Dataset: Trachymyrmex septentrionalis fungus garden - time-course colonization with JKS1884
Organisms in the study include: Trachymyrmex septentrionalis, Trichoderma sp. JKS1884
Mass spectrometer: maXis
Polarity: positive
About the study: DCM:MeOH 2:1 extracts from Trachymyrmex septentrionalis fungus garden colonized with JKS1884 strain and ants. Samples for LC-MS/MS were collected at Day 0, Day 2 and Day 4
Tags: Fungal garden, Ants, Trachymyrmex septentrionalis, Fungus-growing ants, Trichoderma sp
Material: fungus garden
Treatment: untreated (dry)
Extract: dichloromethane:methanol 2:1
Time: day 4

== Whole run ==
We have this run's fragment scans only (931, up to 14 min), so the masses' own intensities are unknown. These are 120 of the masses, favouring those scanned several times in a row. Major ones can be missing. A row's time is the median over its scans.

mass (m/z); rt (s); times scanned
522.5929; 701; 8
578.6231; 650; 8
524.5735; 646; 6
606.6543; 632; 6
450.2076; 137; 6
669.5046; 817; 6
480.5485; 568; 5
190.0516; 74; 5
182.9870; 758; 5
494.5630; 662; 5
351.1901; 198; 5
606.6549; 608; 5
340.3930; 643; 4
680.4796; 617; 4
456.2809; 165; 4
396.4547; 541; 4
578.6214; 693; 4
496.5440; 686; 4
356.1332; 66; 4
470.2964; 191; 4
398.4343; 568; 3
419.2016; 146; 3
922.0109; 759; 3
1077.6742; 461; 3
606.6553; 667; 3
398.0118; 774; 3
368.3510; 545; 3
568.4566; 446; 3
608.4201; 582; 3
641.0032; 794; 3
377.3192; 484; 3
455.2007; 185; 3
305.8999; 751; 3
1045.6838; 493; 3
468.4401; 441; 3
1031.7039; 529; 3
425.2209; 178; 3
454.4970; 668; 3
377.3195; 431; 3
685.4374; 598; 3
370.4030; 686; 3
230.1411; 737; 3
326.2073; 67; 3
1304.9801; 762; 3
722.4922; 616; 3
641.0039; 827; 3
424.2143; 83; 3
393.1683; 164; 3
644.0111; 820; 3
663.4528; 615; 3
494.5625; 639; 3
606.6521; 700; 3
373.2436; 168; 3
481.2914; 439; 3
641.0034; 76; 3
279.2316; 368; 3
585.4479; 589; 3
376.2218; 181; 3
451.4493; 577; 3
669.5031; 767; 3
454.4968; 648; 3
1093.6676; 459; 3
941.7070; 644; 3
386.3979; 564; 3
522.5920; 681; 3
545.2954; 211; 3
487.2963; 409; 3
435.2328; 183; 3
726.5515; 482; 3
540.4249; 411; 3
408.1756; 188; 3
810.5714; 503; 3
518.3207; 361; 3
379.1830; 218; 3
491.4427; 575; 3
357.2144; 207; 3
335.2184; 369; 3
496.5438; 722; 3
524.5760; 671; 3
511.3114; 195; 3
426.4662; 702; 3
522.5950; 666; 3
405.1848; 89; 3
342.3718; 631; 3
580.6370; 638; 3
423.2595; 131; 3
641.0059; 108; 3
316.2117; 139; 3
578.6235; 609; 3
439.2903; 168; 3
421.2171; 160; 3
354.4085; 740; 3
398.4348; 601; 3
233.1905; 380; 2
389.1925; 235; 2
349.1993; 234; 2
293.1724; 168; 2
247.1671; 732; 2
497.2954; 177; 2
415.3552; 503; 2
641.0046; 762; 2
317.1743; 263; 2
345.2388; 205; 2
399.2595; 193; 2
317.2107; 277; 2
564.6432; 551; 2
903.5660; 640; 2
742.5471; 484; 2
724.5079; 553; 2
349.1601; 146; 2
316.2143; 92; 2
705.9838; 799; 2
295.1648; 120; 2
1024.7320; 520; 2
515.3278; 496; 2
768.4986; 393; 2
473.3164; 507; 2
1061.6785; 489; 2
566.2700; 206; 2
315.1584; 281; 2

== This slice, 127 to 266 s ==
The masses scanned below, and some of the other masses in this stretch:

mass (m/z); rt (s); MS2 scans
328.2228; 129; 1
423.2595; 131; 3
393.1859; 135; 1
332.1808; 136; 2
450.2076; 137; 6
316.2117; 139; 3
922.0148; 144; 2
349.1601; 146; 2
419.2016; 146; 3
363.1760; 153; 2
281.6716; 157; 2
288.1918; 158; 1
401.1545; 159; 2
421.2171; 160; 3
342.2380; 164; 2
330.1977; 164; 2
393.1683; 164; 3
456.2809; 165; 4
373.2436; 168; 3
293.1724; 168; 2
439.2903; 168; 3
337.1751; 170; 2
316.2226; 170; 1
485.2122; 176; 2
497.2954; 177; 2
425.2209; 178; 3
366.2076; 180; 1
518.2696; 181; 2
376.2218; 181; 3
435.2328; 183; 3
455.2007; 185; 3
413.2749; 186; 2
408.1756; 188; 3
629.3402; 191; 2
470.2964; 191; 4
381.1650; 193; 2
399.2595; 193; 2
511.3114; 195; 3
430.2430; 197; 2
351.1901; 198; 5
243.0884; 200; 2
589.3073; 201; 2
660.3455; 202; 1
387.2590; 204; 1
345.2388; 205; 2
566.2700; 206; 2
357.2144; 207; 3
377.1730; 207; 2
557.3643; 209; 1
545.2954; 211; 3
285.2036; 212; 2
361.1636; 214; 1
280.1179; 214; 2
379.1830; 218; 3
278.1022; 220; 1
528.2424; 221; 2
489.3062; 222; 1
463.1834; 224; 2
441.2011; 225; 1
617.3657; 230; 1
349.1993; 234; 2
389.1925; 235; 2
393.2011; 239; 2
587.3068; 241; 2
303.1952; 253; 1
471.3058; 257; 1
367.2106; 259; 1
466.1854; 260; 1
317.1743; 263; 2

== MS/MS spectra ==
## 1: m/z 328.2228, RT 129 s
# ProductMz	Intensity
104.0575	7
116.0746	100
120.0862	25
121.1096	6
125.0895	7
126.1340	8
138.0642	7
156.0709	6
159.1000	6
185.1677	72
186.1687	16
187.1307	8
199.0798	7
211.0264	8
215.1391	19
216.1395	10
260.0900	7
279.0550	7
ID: Fragment formulas: 216.1395 C14H18NO+, 215.1391 C10H19N2O3+. Likely formula C16H29N3O4 ([M+H]+, ion C16H30N3O4+). Much of the strong signal is not assigned to this ion.

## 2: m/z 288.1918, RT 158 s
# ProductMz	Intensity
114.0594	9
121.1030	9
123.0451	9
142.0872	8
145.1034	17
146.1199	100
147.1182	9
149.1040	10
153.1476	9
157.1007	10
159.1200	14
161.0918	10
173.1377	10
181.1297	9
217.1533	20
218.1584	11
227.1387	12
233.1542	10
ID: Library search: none. No formula scored well.

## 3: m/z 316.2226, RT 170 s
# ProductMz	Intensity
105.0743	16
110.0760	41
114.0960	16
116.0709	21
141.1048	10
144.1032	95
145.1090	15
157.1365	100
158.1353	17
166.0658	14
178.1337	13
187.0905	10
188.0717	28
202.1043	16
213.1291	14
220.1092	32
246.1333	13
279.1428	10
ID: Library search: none. No formula scored well. Small ions: 144.1032 C7H14NO2+, 116.0709 C5H10NO2+.

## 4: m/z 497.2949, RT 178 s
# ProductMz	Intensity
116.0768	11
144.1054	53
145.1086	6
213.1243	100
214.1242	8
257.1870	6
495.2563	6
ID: Likely formula C24H40N4O7 ([M+H]+, ion C24H41N4O7+). Confidence 0.81. Likely class: Polypeptides.

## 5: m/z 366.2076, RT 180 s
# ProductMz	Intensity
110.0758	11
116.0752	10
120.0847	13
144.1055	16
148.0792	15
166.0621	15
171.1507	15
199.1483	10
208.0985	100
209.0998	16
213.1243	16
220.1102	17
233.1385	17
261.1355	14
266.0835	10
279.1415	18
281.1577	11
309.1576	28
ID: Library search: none. Candidate ion formulas, none certain: C20H32NO3S+, score 0.10. Small ions: 171.1507 C9H19N2O+.

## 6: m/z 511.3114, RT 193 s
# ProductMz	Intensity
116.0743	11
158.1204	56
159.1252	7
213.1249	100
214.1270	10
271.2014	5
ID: Fragments: 271.2014 C14H27N2O3+, 213.1249 C10H17N2O3+. The ion is C25H43N4O7+. Confidence 0.94. Likely class: Polypeptides.

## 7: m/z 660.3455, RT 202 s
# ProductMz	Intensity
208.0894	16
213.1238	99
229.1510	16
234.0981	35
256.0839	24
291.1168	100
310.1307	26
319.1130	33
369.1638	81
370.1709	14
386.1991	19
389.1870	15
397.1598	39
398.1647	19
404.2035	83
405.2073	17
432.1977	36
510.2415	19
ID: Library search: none. No formula scored well.

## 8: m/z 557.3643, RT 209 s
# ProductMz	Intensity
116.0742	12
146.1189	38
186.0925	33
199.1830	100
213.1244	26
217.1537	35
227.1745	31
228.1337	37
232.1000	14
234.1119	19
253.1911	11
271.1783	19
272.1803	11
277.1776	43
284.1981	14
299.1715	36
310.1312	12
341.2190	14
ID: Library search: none. No formula scored well. Small ions: 146.1189 C7H16NO2+.

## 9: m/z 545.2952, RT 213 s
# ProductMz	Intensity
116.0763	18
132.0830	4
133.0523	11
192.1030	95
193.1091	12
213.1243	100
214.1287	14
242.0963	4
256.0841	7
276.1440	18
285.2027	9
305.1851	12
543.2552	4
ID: Likely formula C28H40N4O7 ([M+H]+, ion C28H41N4O7+). Confidence 0.95.

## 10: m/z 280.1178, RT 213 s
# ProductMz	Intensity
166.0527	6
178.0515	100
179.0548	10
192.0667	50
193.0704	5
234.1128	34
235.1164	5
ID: Likely formula C14H17NO5 ([M+H]+, ion C14H18NO5+). Confidence 1.00. Likely class: Carboxylic acids and derivatives.
Chance of each structure for C14H17NO5 [M+H]+:
- 22% CC(C)CC(C(=O)O)N1Cc2c(O)cc(O)cc2C1=O (in silico)
- 78% not listed

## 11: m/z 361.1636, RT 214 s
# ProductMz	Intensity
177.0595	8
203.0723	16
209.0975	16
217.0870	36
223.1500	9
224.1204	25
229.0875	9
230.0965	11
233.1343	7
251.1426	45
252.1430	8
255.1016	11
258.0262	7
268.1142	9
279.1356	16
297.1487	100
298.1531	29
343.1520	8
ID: Likely formula C20H24O6 ([M+H]+, ion C20H25O6+). Confidence 0.94.

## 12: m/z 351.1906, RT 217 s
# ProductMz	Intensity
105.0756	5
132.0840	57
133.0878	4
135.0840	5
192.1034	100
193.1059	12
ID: Ion formula probably C18H27N2O5+. A better scan would help confirm this. Confidence 0.89.

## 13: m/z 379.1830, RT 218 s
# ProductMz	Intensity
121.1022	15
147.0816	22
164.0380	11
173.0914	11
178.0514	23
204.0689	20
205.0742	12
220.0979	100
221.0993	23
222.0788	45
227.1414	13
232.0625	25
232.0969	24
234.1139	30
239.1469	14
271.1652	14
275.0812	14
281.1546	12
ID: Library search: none. No formula scored well. Small ions: 121.1022 C9H13+.

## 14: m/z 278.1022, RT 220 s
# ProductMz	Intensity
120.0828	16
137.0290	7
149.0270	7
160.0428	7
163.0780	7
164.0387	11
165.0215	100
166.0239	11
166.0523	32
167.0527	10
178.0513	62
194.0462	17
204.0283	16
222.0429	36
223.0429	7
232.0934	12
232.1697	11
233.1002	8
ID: Likely formula C14H15NO5 ([M+H]+, ion C14H16NO5+). A better scan would help confirm this. Confidence 0.77.

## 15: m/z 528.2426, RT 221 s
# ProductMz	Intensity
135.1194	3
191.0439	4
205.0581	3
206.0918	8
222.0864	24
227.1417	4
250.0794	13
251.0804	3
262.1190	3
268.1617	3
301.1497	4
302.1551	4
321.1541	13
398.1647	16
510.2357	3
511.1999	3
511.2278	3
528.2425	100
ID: Likely formula C24H35N5O7 ([M+Na]+, ion C24H35N5NaO7+). Confidence 0.84. Likely class: Carboxylic acids and derivatives.

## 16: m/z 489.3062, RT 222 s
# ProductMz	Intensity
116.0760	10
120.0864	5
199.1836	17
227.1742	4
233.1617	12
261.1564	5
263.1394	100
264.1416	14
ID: The ion is C26H41N4O5+. Confidence 1.00. Likely class: Polypeptides.

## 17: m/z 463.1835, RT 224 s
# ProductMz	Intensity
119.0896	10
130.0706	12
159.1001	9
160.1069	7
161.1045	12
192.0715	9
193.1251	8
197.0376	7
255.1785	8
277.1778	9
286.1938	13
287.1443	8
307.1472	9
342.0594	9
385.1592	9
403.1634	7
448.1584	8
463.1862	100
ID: The ion is C24H28N2NaO6+. Another ion of the same compound would help confirm this.

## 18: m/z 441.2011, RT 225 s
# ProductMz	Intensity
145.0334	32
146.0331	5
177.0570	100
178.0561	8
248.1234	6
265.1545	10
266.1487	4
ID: Likely Diferuloyl putrescine, COc1cc(C=CC(=O)NCCCCNC(=O)C=Cc2ccc(O)c(OC)c2)ccc1O (C24H28N2O6, [M+H]+). Confidence 0.80. Likely class: Cinnamic acids and derivatives.
Chance of each structure for C24H28N2O6 [M+H]+:
- 80% Diferuloyl putrescine, COc1cc(C=CC(=O)NCCCCNC(=O)C=Cc2ccc(O)c(OC)c2)ccc1O
- 20% not listed

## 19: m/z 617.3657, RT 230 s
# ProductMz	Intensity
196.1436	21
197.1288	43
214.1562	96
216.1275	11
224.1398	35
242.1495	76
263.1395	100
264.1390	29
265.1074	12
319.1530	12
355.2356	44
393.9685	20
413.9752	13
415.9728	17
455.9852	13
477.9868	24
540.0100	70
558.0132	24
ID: Assigned ions: 355.2356 C17H31N4O4+, 263.1395 C14H19N2O3+, 214.1562 C10H20N3O2+. Likely formula C31H48N6O7 ([M+H]+, ion C31H49N6O7+). Confidence 0.94. Likely class: Polypeptides.

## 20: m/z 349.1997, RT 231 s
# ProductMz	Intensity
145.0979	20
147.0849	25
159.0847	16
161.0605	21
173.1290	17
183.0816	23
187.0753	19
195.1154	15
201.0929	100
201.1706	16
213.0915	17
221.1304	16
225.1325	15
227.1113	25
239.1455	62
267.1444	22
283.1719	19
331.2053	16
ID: Assigned ions: 283.1719 C19H23O2+, 239.1455 C17H19O+, 201.0929 C13H13O2+, 187.0753 C12H11O2+, 183.0816 C13H11O+, 161.0605 C10H9O2+. Likely formula C20H28O5 ([M+H]+, ion C20H29O5+).

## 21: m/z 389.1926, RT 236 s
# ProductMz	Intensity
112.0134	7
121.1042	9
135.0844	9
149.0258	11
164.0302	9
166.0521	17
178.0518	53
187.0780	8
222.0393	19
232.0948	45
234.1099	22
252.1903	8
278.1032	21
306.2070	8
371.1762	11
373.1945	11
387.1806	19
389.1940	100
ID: Ion formula probably C20H30NaO6+. A better scan would help confirm this.

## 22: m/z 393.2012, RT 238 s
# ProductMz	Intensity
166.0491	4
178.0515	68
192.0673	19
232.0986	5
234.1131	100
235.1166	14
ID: Ion formula probably C20H29N2O6+. Confidence 0.66.

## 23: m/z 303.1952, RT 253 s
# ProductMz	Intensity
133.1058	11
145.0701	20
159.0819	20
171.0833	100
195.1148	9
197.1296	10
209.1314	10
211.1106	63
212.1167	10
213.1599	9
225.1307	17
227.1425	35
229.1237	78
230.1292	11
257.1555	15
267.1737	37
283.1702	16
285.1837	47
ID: The ion is C19H27O3+. A better scan would help confirm this.

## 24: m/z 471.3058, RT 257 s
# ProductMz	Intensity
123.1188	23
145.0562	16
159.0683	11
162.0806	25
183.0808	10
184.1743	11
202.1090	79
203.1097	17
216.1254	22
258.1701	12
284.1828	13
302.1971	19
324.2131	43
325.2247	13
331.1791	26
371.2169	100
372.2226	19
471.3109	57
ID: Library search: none. No formula scored well.

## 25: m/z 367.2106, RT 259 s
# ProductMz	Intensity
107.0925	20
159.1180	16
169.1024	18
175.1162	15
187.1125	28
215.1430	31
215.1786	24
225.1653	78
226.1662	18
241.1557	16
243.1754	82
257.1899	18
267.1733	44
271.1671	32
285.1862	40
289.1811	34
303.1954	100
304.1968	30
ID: Fragments: 303.1954 C19H27O3+, 243.1754 C17H23O+, 225.1653 C17H21+. Likely formula C20H30O6 ([M+H]+, ion C20H31O6+). Confidence 0.90.

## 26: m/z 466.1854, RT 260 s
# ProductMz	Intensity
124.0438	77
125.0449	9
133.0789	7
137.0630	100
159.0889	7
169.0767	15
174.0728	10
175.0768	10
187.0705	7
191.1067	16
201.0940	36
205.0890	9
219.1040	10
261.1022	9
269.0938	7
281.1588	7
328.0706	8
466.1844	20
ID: The ion is C26H28NO7+. A better scan would help confirm this. Much of the strong signal is not assigned to this ion.

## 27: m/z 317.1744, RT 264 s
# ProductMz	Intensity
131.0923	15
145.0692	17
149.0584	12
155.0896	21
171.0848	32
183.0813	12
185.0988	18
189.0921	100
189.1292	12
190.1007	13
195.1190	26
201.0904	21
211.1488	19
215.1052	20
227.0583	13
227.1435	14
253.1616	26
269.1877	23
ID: Fragment formulas: 253.1616 C18H21O+, 189.0921 C12H13O2+. Likely formula C19H24O4 ([M+H]+, ion C19H25O4+).

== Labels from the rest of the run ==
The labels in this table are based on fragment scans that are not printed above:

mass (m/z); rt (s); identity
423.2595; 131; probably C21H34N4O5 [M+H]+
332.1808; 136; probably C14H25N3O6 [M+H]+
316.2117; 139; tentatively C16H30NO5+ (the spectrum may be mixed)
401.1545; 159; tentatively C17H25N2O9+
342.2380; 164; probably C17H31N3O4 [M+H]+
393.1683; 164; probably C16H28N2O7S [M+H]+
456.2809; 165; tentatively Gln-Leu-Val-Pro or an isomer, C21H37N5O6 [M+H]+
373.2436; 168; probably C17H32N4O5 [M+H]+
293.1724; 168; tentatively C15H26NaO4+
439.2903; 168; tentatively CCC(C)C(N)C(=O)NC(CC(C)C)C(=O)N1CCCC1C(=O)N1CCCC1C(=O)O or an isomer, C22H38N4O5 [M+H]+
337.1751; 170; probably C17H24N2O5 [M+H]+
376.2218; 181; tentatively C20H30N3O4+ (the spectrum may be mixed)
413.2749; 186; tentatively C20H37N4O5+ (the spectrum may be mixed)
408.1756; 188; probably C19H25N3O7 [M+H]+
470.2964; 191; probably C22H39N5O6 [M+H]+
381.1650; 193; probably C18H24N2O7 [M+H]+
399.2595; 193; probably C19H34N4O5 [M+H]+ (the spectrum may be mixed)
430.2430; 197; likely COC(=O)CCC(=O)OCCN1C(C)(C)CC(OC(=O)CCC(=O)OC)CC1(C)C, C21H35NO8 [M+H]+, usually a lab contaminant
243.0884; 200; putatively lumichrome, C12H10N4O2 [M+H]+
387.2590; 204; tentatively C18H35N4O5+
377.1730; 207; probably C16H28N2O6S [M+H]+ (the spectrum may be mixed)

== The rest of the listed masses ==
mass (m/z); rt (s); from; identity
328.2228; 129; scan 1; probably C16H29N3O4 [M+H]+ (the spectrum may be mixed)
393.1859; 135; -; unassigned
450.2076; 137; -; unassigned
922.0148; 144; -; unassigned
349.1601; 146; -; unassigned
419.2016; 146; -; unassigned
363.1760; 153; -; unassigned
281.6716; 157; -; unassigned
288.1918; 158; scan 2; unassigned
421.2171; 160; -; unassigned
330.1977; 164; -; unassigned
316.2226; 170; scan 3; unassigned
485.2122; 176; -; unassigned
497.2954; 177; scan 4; probably C24H40N4O7 [M+H]+
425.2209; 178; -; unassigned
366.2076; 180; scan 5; unassigned
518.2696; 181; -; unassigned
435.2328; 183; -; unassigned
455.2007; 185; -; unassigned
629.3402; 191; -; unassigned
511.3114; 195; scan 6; C25H43N4O7+
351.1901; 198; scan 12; tentatively C18H27N2O5+
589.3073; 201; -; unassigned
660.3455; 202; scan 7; unassigned
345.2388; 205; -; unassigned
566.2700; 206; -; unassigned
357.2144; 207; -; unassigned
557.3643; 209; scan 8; unassigned
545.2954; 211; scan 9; probably C28H40N4O7 [M+H]+
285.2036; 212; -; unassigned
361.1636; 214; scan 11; probably C20H24O6 [M+H]+
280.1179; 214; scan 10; probably C14H17NO5 [M+H]+
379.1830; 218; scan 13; unassigned
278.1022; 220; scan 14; probably C14H15NO5 [M+H]+
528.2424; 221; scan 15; probably C24H35N5O7 [M+Na]+
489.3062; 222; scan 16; C26H41N4O5+
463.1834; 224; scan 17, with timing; probably [M+Na]+ of the molecule that gives 441.2011 (likely Diferuloyl putrescine)
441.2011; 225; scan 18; likely Diferuloyl putrescine, C24H28N2O6 [M+H]+
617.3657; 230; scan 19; probably C31H48N6O7 [M+H]+
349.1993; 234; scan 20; probably C20H28O5 [M+H]+
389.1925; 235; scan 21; tentatively C20H30NaO6+
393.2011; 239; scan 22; tentatively C20H29N2O6+
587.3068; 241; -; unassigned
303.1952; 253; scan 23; probably C19H27O3+
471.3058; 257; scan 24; unassigned
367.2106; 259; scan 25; probably C20H30O6 [M+H]+
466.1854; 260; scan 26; probably C26H28NO7+ (the spectrum may be mixed)
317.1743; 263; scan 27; probably C19H24O4 [M+H]+

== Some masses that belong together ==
- At 225 s, 2 masses probably come from one molecule, likely Diferuloyl putrescine (C24H28N2O6): 441.2011 [M+H]+ and 463.1834 [M+Na]+.